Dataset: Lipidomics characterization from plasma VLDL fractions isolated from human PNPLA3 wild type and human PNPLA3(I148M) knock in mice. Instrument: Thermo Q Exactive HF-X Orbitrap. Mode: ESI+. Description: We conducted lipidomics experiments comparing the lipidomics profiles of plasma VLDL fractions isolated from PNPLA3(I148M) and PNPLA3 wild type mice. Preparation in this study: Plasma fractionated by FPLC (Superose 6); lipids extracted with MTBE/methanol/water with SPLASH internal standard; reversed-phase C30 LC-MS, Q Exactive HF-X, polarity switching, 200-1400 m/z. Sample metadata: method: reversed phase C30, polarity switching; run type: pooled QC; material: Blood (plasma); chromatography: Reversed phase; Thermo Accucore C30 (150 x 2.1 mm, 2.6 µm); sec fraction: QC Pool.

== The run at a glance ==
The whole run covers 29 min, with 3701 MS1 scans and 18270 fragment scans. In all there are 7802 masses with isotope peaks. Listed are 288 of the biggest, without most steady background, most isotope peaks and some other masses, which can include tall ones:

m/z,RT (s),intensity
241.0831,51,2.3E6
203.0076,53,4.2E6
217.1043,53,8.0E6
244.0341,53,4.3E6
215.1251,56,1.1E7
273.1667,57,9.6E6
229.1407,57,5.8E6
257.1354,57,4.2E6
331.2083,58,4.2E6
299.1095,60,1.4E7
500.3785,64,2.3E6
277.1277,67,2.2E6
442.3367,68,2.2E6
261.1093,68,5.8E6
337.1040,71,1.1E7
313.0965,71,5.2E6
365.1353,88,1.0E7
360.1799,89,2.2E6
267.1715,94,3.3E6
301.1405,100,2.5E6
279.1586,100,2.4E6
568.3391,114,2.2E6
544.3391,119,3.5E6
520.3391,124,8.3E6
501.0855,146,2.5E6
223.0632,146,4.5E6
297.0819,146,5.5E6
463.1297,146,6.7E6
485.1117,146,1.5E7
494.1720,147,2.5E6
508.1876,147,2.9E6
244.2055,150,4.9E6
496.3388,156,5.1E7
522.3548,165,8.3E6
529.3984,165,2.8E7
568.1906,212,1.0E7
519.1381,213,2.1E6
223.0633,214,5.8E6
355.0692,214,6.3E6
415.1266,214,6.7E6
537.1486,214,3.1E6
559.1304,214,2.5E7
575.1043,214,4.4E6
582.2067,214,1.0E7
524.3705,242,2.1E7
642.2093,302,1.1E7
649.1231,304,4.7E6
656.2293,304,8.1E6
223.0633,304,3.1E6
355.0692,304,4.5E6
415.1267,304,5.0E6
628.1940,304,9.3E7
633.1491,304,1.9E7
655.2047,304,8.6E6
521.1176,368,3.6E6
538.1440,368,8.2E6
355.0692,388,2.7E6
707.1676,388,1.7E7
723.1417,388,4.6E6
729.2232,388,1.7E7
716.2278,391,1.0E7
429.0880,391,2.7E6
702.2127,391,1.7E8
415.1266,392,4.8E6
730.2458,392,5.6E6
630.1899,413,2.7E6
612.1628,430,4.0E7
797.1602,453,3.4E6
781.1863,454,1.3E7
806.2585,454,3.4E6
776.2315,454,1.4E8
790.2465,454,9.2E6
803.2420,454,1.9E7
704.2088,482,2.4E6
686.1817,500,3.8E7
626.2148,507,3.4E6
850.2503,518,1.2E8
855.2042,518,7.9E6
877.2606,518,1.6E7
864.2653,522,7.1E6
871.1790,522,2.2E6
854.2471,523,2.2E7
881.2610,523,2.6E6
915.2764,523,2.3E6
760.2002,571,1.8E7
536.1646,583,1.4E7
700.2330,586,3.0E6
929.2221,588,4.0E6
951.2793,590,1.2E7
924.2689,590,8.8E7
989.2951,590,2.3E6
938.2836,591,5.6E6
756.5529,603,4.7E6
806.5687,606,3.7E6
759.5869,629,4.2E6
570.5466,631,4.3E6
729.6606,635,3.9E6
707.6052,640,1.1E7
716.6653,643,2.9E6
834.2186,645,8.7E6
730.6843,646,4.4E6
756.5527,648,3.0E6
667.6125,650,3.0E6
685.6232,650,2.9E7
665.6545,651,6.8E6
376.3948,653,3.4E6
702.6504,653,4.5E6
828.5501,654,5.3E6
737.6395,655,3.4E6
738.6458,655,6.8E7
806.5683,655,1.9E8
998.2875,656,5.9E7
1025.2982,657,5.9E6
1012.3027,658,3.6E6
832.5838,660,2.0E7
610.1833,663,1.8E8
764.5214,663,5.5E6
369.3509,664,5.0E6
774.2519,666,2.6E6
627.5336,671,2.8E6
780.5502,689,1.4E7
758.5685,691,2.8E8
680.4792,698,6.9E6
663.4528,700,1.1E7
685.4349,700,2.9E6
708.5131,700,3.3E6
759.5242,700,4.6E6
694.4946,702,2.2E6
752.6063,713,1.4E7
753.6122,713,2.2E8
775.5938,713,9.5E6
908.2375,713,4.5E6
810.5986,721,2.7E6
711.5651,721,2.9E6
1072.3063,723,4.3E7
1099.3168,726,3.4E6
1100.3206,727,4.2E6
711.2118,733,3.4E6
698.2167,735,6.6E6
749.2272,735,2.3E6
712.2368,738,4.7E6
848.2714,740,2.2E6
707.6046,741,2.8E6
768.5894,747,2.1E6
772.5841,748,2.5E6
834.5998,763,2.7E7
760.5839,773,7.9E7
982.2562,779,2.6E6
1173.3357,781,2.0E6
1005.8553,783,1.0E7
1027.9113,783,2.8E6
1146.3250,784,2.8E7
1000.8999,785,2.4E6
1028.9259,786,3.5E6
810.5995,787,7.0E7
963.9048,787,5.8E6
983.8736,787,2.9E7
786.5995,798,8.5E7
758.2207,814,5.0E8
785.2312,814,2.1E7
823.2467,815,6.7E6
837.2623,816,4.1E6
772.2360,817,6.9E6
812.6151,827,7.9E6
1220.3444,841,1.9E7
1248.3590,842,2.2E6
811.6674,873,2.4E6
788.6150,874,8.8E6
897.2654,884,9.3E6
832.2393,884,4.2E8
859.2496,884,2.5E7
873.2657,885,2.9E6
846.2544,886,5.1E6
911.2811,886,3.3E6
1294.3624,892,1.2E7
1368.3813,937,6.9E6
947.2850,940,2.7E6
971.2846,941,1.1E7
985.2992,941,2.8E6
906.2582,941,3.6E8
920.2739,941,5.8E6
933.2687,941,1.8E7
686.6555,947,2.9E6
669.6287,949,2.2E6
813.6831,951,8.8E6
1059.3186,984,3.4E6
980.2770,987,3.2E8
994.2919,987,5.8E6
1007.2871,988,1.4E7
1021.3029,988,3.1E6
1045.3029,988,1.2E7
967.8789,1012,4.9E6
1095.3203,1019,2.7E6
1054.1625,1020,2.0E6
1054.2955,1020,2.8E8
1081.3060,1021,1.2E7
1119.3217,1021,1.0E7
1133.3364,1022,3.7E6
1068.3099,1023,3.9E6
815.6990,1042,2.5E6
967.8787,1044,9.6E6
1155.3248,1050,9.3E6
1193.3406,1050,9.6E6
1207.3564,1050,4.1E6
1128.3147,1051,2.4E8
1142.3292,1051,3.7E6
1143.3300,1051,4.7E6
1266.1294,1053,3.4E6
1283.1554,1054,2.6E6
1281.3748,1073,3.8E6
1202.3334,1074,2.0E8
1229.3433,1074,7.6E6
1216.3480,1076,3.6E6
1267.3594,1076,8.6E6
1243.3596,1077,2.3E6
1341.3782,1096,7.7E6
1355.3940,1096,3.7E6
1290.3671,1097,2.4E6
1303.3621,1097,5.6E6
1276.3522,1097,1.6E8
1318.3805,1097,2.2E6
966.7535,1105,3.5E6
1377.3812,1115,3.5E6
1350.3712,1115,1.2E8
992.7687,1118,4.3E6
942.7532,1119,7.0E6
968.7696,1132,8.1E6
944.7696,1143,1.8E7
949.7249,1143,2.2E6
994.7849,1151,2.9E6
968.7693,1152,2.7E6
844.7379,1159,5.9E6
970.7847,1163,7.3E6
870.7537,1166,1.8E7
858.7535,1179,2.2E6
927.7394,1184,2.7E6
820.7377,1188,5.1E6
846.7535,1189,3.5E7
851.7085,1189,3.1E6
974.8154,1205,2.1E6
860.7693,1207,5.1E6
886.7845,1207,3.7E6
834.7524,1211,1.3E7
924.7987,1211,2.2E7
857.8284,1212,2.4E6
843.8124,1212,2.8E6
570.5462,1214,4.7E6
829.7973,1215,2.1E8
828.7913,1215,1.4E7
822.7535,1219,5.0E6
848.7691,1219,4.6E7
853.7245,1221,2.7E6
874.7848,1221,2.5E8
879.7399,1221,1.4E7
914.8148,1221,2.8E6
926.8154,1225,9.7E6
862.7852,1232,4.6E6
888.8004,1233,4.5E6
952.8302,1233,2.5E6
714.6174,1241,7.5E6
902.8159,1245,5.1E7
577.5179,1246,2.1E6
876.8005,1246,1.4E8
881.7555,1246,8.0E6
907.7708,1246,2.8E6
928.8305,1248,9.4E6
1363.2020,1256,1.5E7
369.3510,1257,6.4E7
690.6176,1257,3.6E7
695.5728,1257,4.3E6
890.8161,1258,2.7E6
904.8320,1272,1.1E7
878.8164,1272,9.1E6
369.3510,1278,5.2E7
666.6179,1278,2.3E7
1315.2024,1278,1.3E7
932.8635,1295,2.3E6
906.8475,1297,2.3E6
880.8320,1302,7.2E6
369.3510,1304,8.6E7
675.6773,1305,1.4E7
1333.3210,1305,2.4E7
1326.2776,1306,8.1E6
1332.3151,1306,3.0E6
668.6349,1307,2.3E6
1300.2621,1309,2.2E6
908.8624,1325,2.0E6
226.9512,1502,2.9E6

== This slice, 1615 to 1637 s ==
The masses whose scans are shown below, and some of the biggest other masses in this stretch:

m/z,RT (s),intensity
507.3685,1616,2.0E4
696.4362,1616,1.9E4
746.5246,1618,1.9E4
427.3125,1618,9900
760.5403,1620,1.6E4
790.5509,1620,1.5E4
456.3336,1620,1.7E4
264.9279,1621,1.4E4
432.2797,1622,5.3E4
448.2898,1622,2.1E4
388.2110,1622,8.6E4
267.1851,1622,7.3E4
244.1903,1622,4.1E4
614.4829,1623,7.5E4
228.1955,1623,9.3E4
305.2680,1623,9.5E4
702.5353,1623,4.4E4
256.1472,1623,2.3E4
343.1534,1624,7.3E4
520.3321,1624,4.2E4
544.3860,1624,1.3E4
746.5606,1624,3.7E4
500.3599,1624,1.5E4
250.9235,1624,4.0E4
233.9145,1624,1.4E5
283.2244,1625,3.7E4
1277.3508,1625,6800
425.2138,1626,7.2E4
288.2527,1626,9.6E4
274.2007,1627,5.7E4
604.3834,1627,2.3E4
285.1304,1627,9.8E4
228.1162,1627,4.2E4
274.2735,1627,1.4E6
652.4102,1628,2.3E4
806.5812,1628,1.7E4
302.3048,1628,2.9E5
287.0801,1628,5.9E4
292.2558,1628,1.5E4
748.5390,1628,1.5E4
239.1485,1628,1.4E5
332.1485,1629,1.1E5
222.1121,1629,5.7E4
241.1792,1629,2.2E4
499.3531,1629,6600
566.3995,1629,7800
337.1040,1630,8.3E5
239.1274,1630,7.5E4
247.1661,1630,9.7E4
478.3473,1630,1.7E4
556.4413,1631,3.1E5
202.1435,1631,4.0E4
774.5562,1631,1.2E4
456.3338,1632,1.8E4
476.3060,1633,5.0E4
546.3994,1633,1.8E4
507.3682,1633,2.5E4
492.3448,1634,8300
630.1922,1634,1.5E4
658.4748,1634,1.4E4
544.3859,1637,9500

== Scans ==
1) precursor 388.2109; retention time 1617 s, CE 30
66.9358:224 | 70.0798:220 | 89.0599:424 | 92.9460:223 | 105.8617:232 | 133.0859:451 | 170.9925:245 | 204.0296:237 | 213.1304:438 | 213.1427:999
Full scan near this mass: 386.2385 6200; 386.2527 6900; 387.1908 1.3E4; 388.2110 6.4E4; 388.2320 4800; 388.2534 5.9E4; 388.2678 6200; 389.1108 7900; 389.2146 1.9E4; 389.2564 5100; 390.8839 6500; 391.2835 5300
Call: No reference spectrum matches. No formula scored well. Low-mass fragments fit 133.0859 C6H13O3+, 89.0599 C4H9O2+. Often a marker: 133.0859 (polyethylene glycol unit), 89.0599 (polyethylene glycol unit); isomers are possible. The spectrum may be mixed.

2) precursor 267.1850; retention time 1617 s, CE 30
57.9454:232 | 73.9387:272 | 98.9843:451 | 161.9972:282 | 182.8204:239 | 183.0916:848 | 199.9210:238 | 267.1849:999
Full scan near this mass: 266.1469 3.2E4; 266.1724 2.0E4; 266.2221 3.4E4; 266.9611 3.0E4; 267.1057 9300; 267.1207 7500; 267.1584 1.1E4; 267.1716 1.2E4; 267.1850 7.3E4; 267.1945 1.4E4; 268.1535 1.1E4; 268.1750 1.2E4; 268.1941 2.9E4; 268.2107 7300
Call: Ion formula probably C18H23N2+. The spectrum may be mixed.

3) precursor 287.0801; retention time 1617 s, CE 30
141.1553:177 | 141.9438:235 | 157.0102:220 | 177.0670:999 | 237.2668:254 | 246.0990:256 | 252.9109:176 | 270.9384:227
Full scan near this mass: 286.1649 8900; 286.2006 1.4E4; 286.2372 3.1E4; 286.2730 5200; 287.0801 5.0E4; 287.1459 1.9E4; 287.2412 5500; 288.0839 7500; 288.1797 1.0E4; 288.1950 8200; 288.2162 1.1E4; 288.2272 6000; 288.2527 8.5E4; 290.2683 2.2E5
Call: Tentatively CCC1(COP(C)(=O)OC)COP(C)(=O)OC1 (C9H20O6P2, [M+H]+). Much of the strong signal is not assigned to this ion.

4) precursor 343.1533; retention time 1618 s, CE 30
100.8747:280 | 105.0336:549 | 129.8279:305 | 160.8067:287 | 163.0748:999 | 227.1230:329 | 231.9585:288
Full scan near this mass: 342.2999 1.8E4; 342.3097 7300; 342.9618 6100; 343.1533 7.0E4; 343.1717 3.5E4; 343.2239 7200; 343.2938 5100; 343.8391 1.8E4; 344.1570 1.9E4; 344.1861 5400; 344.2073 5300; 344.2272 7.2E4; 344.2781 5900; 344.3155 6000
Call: Tentatively Di(propylene glycol) dibenzoate, CC(COCC(C)OC(=O)c1ccccc1)OC(=O)c1ccccc1 (C20H22O5, [M+H]+). Estimated probability 0.51.
Chance of each structure for C20H22O5 [M+H]+: 0.51 Di(propylene glycol) dibenzoate, CC(COCC(C)OC(=O)c1ccccc1)OC(=O)c1ccccc1; 0.22 2-(2-benzoyloxypropoxy)propyl benzoate, CC(COC(=O)c1ccccc1)OCC(C)OC(=O)c1ccccc1; 0.10 3-(3-benzoyloxypropoxy)propyl benzoate, O=C(OCCCOCCCOC(=O)c1ccccc1)c1ccccc1; 0.17 other
Peak assignments: 105.0336 C7H5O+; 163.0748 C10H11O2+

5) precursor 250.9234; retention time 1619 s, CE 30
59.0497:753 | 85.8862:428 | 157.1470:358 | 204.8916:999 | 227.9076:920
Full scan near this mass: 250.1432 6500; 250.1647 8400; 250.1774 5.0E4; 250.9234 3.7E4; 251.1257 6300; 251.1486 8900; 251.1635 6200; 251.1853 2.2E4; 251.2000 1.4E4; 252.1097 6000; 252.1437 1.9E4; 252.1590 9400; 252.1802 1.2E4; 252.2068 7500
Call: Reads as inorganic or metal-containing ion. Estimated probability 0.65. The spectrum may be mixed.

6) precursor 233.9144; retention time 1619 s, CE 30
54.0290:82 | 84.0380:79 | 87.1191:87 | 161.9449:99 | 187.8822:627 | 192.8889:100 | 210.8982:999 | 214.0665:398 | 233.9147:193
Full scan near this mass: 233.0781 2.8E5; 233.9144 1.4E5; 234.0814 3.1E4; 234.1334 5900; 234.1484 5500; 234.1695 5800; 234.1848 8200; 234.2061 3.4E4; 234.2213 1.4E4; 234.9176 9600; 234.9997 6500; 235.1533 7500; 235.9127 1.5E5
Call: Reads as inorganic or metal-containing ion. A better scan would help confirm this. Estimated probability 0.78.

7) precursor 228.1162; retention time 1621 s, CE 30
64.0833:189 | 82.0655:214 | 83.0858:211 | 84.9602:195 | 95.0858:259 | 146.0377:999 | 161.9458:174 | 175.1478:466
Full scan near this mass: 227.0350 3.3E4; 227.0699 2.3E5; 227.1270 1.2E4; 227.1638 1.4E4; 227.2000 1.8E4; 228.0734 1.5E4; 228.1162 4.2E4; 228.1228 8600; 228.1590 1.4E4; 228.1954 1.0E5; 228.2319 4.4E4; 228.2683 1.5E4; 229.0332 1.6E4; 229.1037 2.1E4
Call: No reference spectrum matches. No formula scored well. Low-mass fragments fit 95.0858 C7H11+, 83.0858 C6H11+, 82.0655 C5H8N+. The spectrum may be mixed.

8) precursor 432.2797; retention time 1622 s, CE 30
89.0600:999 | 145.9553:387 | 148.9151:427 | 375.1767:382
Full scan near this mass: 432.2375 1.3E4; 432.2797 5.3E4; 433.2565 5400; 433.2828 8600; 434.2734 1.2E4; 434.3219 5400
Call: Ion formula probably C18H42NO10+. A better scan would help confirm this. Much of the strong signal is not assigned to this ion.

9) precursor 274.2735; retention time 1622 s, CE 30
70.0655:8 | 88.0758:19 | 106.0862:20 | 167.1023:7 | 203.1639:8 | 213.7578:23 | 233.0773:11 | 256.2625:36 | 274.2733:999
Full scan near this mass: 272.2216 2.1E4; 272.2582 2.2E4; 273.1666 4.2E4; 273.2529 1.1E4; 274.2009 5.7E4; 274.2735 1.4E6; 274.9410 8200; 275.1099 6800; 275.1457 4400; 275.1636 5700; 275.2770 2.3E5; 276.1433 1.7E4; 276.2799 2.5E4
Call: Composition C16H36NO2+; not identified further.

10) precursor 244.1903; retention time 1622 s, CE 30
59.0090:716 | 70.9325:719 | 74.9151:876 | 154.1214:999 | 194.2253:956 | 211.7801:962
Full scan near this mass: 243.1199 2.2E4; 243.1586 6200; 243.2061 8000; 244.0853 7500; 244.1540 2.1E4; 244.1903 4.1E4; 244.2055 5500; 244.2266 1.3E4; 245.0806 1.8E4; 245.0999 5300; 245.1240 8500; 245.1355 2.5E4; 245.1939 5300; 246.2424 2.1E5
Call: Ion formula probably C13H26NO3+. Much of the strong signal is not assigned to this ion. The spectrum may be mixed.

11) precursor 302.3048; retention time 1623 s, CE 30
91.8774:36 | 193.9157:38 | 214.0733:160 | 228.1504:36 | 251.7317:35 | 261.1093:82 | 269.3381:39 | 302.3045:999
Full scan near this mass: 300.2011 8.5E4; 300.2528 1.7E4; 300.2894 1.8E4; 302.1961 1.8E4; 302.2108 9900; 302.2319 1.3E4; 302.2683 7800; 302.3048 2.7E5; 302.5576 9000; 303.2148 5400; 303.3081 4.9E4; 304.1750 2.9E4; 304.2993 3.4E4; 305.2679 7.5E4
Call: Ion formula probably C18H40NO2+.

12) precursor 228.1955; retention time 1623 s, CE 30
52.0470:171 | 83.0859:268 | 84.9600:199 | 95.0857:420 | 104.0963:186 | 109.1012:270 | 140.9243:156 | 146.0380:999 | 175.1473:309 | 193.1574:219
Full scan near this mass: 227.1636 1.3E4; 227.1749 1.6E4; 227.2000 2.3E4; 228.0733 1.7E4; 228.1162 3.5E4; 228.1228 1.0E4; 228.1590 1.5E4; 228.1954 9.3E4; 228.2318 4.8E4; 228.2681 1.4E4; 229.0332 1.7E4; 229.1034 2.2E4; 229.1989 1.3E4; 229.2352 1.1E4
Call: Ion formula probably C13H26NO2+. The call may need more than this one scan. The spectrum may be mixed.

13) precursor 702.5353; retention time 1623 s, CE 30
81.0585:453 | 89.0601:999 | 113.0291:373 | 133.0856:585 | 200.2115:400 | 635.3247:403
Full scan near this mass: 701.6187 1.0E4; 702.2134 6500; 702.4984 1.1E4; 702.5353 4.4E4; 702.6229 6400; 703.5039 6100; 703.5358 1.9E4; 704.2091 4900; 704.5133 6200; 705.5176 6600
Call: Ion formula probably C35H76NO12+.

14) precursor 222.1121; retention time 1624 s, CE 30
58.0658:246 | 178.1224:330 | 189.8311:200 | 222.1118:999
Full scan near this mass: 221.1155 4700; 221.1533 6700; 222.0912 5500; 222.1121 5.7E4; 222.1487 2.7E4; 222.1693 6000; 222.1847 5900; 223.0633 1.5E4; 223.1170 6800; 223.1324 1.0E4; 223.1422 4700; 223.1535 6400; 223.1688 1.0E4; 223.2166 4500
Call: Composition C12H16NO3+; not identified further. Estimated probability 0.94.
Peak assignments: 58.0658 C3H8N+; 178.1224 C11H16NO+; 222.1118 precursor

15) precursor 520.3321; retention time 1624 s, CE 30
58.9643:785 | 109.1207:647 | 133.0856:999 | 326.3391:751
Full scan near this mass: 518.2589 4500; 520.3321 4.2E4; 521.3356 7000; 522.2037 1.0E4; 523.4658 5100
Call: Tentatively undecaethylene glycol, OCCOCCOCCOCCOCCOCCOCCOCCOCCOCCOCCO (C22H46O12, [M+NH4]+).

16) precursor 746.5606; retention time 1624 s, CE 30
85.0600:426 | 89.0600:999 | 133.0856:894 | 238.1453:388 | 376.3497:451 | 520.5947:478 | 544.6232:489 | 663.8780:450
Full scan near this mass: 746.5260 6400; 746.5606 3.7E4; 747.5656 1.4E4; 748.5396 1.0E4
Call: Ion formula probably C37H80NO13+. Much of the strong signal is not assigned to this ion.

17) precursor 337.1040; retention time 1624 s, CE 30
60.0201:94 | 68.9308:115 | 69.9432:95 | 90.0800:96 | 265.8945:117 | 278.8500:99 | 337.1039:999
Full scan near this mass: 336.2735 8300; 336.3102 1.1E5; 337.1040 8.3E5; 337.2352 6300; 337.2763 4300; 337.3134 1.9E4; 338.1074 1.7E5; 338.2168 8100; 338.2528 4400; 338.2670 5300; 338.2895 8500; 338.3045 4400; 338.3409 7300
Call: Ion formula probably C18H18NaO5+. This ion alone may not settle the call.

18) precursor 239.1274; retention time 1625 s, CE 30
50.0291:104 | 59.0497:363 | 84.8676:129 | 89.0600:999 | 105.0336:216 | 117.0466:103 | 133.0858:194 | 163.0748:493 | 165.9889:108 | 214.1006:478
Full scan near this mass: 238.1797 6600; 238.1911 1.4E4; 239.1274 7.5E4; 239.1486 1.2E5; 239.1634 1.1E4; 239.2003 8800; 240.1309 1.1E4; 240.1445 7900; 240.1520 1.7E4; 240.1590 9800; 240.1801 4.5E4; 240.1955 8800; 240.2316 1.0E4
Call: Ion C13H19O4+, likely [M+H]+ of C13H18O4; structure open. Estimated probability 0.73. The spectrum may be mixed.
Peak assignments: 59.0497 C3H7O+; 89.0600 C4H9O2+; 105.0336 C7H5O+; 133.0858 C6H13O3+; 163.0748 C10H11O2+

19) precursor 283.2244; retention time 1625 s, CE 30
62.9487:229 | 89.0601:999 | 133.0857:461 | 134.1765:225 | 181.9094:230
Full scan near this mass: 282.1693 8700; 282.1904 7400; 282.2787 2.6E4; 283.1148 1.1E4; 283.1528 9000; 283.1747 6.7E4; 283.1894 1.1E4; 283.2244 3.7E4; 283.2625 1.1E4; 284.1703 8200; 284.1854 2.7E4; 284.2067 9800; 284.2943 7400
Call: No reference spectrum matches. No formula scored well. Low-mass fragments fit 133.0857 C6H13O3+, 89.0601 C4H9O2+. Often a marker: 133.0857 (polyethylene glycol unit), 89.0601 (polyethylene glycol unit); isomers are possible. The spectrum may be mixed.

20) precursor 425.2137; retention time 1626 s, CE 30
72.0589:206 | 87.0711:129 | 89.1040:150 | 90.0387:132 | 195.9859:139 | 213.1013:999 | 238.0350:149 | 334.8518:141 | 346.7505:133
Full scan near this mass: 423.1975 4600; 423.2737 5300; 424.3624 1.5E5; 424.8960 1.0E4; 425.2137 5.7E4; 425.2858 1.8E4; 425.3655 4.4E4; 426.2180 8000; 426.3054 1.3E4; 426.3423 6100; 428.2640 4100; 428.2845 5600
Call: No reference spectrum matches. No formula scored well. The spectrum may be mixed.

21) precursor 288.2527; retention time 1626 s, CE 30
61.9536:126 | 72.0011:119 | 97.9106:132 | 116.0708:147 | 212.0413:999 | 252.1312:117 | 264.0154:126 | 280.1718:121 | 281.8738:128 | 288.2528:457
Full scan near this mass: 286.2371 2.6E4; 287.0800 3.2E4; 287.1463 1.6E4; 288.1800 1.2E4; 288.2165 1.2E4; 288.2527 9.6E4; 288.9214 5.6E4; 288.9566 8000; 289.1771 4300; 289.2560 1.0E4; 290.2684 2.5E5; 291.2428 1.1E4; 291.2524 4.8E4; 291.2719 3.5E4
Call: Ion formula probably C16H34NO3+. Much of the strong signal is not assigned to this ion.

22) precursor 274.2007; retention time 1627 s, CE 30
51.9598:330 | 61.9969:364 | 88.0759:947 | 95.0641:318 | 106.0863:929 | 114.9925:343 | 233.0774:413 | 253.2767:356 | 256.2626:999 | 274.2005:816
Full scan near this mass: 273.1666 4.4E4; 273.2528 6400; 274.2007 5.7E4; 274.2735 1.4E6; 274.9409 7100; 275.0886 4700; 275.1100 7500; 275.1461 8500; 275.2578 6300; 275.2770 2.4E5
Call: Ion formula probably C14H28NO4+. The call may need more than this one scan. The spectrum may be mixed.

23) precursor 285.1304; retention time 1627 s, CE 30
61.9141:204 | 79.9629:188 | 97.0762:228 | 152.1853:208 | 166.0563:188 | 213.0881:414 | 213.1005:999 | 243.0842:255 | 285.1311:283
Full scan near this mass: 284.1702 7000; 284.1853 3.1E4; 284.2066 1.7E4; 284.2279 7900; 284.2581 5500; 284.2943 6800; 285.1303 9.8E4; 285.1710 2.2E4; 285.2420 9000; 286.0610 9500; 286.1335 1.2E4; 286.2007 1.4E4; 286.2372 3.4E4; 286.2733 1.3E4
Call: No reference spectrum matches. No formula scored well. Neutral losses: C3H6 to 243.0842. Low-mass fragments fit 97.0762 C5H9N2+.

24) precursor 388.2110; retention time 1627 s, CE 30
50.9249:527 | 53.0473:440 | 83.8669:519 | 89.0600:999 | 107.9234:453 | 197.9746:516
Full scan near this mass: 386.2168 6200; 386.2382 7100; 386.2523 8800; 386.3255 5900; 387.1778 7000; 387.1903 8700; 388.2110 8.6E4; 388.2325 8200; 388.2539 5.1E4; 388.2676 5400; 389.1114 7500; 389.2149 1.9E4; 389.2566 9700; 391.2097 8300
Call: Ion formula probably C22H30NO5+. Much of the strong signal is not assigned to this ion.

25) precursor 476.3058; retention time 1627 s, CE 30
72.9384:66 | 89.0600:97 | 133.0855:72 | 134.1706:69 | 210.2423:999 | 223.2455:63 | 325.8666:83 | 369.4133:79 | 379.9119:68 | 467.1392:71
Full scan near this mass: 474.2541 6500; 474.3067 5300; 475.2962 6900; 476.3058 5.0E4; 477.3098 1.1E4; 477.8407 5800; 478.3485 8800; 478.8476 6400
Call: Ion formula probably C20H46NO11+. Much of the strong signal is not assigned to this ion.

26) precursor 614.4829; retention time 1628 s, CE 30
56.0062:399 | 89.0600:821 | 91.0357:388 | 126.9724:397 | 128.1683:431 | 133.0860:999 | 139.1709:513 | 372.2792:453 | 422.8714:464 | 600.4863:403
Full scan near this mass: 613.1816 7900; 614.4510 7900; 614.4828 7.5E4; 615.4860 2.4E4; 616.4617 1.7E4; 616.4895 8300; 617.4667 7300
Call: Ion formula probably C31H68NO10+.

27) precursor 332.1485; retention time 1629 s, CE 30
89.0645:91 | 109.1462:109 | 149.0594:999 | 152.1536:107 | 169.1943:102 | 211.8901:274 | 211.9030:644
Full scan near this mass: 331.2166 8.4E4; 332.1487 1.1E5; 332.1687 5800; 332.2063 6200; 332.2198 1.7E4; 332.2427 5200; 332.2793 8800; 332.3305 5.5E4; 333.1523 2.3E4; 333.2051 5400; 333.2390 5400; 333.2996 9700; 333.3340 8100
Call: Ion formula probably C18H22NO5+. This ion alone may not settle the call.

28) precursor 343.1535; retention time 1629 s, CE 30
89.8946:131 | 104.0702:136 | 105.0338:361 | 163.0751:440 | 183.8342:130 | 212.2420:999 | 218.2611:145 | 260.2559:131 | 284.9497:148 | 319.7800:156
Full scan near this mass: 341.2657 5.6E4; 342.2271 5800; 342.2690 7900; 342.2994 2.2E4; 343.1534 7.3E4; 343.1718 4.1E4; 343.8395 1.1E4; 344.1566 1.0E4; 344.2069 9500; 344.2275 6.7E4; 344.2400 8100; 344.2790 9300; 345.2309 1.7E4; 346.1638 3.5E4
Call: Ion formula probably C20H23O5+. Much of the strong signal is not assigned to this ion.

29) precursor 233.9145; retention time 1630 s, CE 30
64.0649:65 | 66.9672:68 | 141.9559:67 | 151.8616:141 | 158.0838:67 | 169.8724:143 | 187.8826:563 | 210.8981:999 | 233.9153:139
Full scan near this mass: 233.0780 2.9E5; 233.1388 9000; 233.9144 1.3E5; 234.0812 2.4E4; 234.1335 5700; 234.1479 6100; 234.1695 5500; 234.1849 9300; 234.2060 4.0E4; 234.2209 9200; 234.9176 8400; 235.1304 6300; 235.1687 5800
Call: Reads as inorganic or metal-containing ion. Estimated probability 0.80.

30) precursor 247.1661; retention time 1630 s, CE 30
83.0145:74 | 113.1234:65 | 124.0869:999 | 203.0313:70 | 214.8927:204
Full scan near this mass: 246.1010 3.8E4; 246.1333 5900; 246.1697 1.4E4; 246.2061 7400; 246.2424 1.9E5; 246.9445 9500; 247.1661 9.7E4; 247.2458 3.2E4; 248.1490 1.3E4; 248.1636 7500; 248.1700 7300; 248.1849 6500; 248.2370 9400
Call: The ion at 124.0869 would be the monomer if this is a proton-bound dimer. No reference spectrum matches. Formula candidates: C12H19N6+, score 0.12. Low-mass fragments fit 124.0869 C6H10N3+.

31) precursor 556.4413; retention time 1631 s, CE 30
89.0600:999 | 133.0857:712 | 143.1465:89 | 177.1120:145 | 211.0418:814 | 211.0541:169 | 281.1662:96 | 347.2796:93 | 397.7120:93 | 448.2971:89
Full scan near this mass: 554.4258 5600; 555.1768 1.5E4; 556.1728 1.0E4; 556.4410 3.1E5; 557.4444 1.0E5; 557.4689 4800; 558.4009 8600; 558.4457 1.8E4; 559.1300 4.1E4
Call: [M+NH4]+ of C28H58O9; a weak lead is Octaethylene glycol monododecyl ether, CCCCCCCCCCCCOCCOCCOCCOCCOCCOCCOCCOCCO or something close to it. Estimated probability 0.53.
Chance of each structure for C28H58O9 [M+NH4]+: 0.39 Octaethylene glycol monododecyl ether, CCCCCCCCCCCCOCCOCCOCCOCCOCCOCCOCCOCCO; 0.10 CCCCCCCOCCOCCOCCOCCOCCOCCOCCOCCOCCCCC; 0.10 CCCCCCOCCOCCOCCOCCOCCOCCOCCOCCOCCCCCC; 0.41 other
Peak assignments: 89.0600 C4H9O2+; 133.0857 C6H13O3+; 177.1120 C8H17O4+

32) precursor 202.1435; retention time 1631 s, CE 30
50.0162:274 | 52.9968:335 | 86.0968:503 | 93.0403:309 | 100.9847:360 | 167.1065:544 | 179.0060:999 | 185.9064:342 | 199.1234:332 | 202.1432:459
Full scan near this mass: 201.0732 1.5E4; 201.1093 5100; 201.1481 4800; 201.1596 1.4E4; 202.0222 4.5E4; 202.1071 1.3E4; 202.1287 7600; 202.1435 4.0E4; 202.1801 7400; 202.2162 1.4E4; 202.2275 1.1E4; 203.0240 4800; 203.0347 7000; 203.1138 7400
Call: Ion formula probably C10H20NO3+. Much of the strong signal is not assigned to this ion. The spectrum may be mixed.

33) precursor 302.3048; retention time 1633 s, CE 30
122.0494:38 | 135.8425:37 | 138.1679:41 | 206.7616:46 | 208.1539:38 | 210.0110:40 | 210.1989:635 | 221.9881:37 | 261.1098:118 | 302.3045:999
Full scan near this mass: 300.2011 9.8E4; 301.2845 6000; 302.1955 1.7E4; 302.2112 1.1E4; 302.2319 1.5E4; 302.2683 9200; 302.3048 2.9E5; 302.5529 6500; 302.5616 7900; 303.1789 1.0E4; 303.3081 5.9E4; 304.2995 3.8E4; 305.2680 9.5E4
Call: Ion formula probably C18H40NO2+.

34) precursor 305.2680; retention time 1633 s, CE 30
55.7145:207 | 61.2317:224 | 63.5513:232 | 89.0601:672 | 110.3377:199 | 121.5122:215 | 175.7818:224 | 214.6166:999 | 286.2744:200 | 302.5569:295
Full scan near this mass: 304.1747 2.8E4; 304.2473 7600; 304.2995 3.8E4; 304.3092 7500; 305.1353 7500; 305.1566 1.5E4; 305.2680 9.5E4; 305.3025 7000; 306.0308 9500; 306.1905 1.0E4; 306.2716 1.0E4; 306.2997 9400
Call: Ion formula probably C17H37O4+. Much of the strong signal is not assigned to this ion.

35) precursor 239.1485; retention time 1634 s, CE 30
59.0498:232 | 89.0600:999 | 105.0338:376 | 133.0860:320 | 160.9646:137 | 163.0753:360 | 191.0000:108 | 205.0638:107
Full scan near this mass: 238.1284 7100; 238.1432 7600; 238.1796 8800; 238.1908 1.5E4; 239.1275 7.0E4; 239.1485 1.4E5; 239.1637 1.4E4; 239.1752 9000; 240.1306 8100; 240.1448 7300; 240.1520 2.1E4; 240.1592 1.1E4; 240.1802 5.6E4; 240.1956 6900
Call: Composition C10H23O6+; not identified further. May be an in-source fragment. Estimated probability 0.97.
Peak assignments: 59.0498 C3H7O+; 89.0600 C4H9O2+; 105.0338 C7H5O+; 133.0860 C6H13O3+

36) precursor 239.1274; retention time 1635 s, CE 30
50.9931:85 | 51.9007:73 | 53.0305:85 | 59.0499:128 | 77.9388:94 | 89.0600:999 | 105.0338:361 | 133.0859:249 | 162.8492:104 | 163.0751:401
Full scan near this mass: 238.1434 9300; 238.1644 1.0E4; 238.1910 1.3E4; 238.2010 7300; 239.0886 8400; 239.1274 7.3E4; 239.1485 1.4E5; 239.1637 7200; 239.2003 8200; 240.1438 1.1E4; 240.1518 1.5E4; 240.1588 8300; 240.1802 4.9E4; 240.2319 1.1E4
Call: Ion C13H19O4+, likely [M+H]+ of C13H18O4; structure open. Estimated probability 0.91. Class: Benzene and substituted derivatives. A better scan would help confirm this. The spectrum may be mixed.
Peak assignments: 59.0499 C3H7O+; 89.0600 C4H9O2+; 105.0338 C7H5O+; 133.0859 C6H13O3+; 163.0751 C10H11O2+

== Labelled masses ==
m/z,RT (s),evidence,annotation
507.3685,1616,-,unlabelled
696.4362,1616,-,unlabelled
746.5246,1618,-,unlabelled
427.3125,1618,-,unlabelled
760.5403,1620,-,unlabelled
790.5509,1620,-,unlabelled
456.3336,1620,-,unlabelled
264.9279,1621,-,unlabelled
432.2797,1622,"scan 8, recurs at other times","tentatively C18H42NO10+ (the spectrum may be mixed) (perhaps background, or a peak's tail)"
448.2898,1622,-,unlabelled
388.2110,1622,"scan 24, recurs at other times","tentatively C22H30NO5+ (the spectrum may be mixed) (perhaps background, or a peak's tail)"
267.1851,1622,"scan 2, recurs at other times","tentatively C18H23N2+ (the spectrum may be mixed) (perhaps background, or a peak's tail)"
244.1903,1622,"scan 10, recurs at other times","tentatively C13H26NO3+ (the spectrum may be mixed) (perhaps background, or a peak's tail)"
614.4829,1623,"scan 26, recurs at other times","tentatively C31H68NO10+ (perhaps background, or a peak's tail)"
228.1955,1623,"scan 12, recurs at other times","tentatively C13H26NO2+ (the spectrum may be mixed) (perhaps background, or a peak's tail)"
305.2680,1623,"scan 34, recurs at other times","tentatively C17H37O4+ (the spectrum may be mixed) (perhaps background, or a peak's tail)"
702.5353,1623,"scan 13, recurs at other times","tentatively C35H76NO12+ (perhaps background, or a peak's tail)"
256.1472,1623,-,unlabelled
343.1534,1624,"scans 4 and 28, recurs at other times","tentatively Di(propylene glycol) dibenzoate, C20H22O5 [M+H]+, usually a lab contaminant (perhaps background, or a peak's tail)"
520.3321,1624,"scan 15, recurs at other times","tentatively undecaethylene glycol, C22H46O12 [M+NH4]+, usually a lab contaminant (perhaps background, or a peak's tail)"
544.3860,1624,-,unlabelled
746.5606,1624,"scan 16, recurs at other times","tentatively C37H80NO13+ (the spectrum may be mixed) (perhaps background, or a peak's tail)"
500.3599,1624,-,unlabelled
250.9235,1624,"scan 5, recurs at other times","probably an inorganic or metal-containing ion (perhaps background, or a peak's tail)"
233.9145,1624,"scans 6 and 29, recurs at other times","probably an inorganic or metal-containing ion (perhaps background, or a peak's tail)"
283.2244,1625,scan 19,unlabelled
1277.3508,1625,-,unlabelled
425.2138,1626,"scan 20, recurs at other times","unlabelled (perhaps background, or a peak's tail)"
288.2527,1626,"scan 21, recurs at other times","tentatively C16H34NO3+ (the spectrum may be mixed) (perhaps background, or a peak's tail)"
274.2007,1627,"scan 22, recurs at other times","tentatively C14H28NO4+ (the spectrum may be mixed) (perhaps background, or a peak's tail)"
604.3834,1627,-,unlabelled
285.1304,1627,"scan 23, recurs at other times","unlabelled (perhaps background, or a peak's tail)"
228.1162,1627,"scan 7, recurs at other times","unlabelled (perhaps background, or a peak's tail)"
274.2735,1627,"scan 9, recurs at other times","probably C16H36NO2+ (perhaps background, or a peak's tail)"
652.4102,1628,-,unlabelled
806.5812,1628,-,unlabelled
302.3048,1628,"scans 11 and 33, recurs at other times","tentatively C18H40NO2+ (perhaps background, or a peak's tail)"
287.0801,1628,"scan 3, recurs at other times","tentatively CCC1(COP(C)(=O)OC)COP(C)(=O)OC1, C9H20O6P2 [M+H]+ (the spectrum may be mixed), usually a lab contaminant (perhaps background, or a peak's tail)"
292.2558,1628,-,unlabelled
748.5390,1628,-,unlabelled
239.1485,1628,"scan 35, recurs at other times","C10H23O6+ (perhaps background, or a peak's tail)"
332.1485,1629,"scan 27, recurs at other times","tentatively C18H22NO5+ (perhaps background, or a peak's tail)"
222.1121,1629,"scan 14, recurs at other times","C12H16NO3+ (perhaps background, or a peak's tail)"
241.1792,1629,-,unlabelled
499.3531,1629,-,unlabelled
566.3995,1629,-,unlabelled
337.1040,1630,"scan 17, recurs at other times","tentatively C18H18NaO5+ (perhaps background, or a peak's tail)"
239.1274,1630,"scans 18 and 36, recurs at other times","probably C13H18O4 [M+H]+ (the spectrum may be mixed) (perhaps background, or a peak's tail)"
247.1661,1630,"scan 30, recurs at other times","unlabelled (perhaps background, or a peak's tail)"
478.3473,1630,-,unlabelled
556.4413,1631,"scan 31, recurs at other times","tentatively Octaethylene glycol monododecyl ether or an isomer, C28H58O9 [M+NH4]+, usually a lab contaminant (perhaps background, or a peak's tail)"
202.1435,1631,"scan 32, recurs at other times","tentatively C10H20NO3+ (the spectrum may be mixed) (perhaps background, or a peak's tail)"
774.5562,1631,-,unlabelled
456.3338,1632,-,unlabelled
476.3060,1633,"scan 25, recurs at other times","tentatively C20H46NO11+ (the spectrum may be mixed) (perhaps background, or a peak's tail)"
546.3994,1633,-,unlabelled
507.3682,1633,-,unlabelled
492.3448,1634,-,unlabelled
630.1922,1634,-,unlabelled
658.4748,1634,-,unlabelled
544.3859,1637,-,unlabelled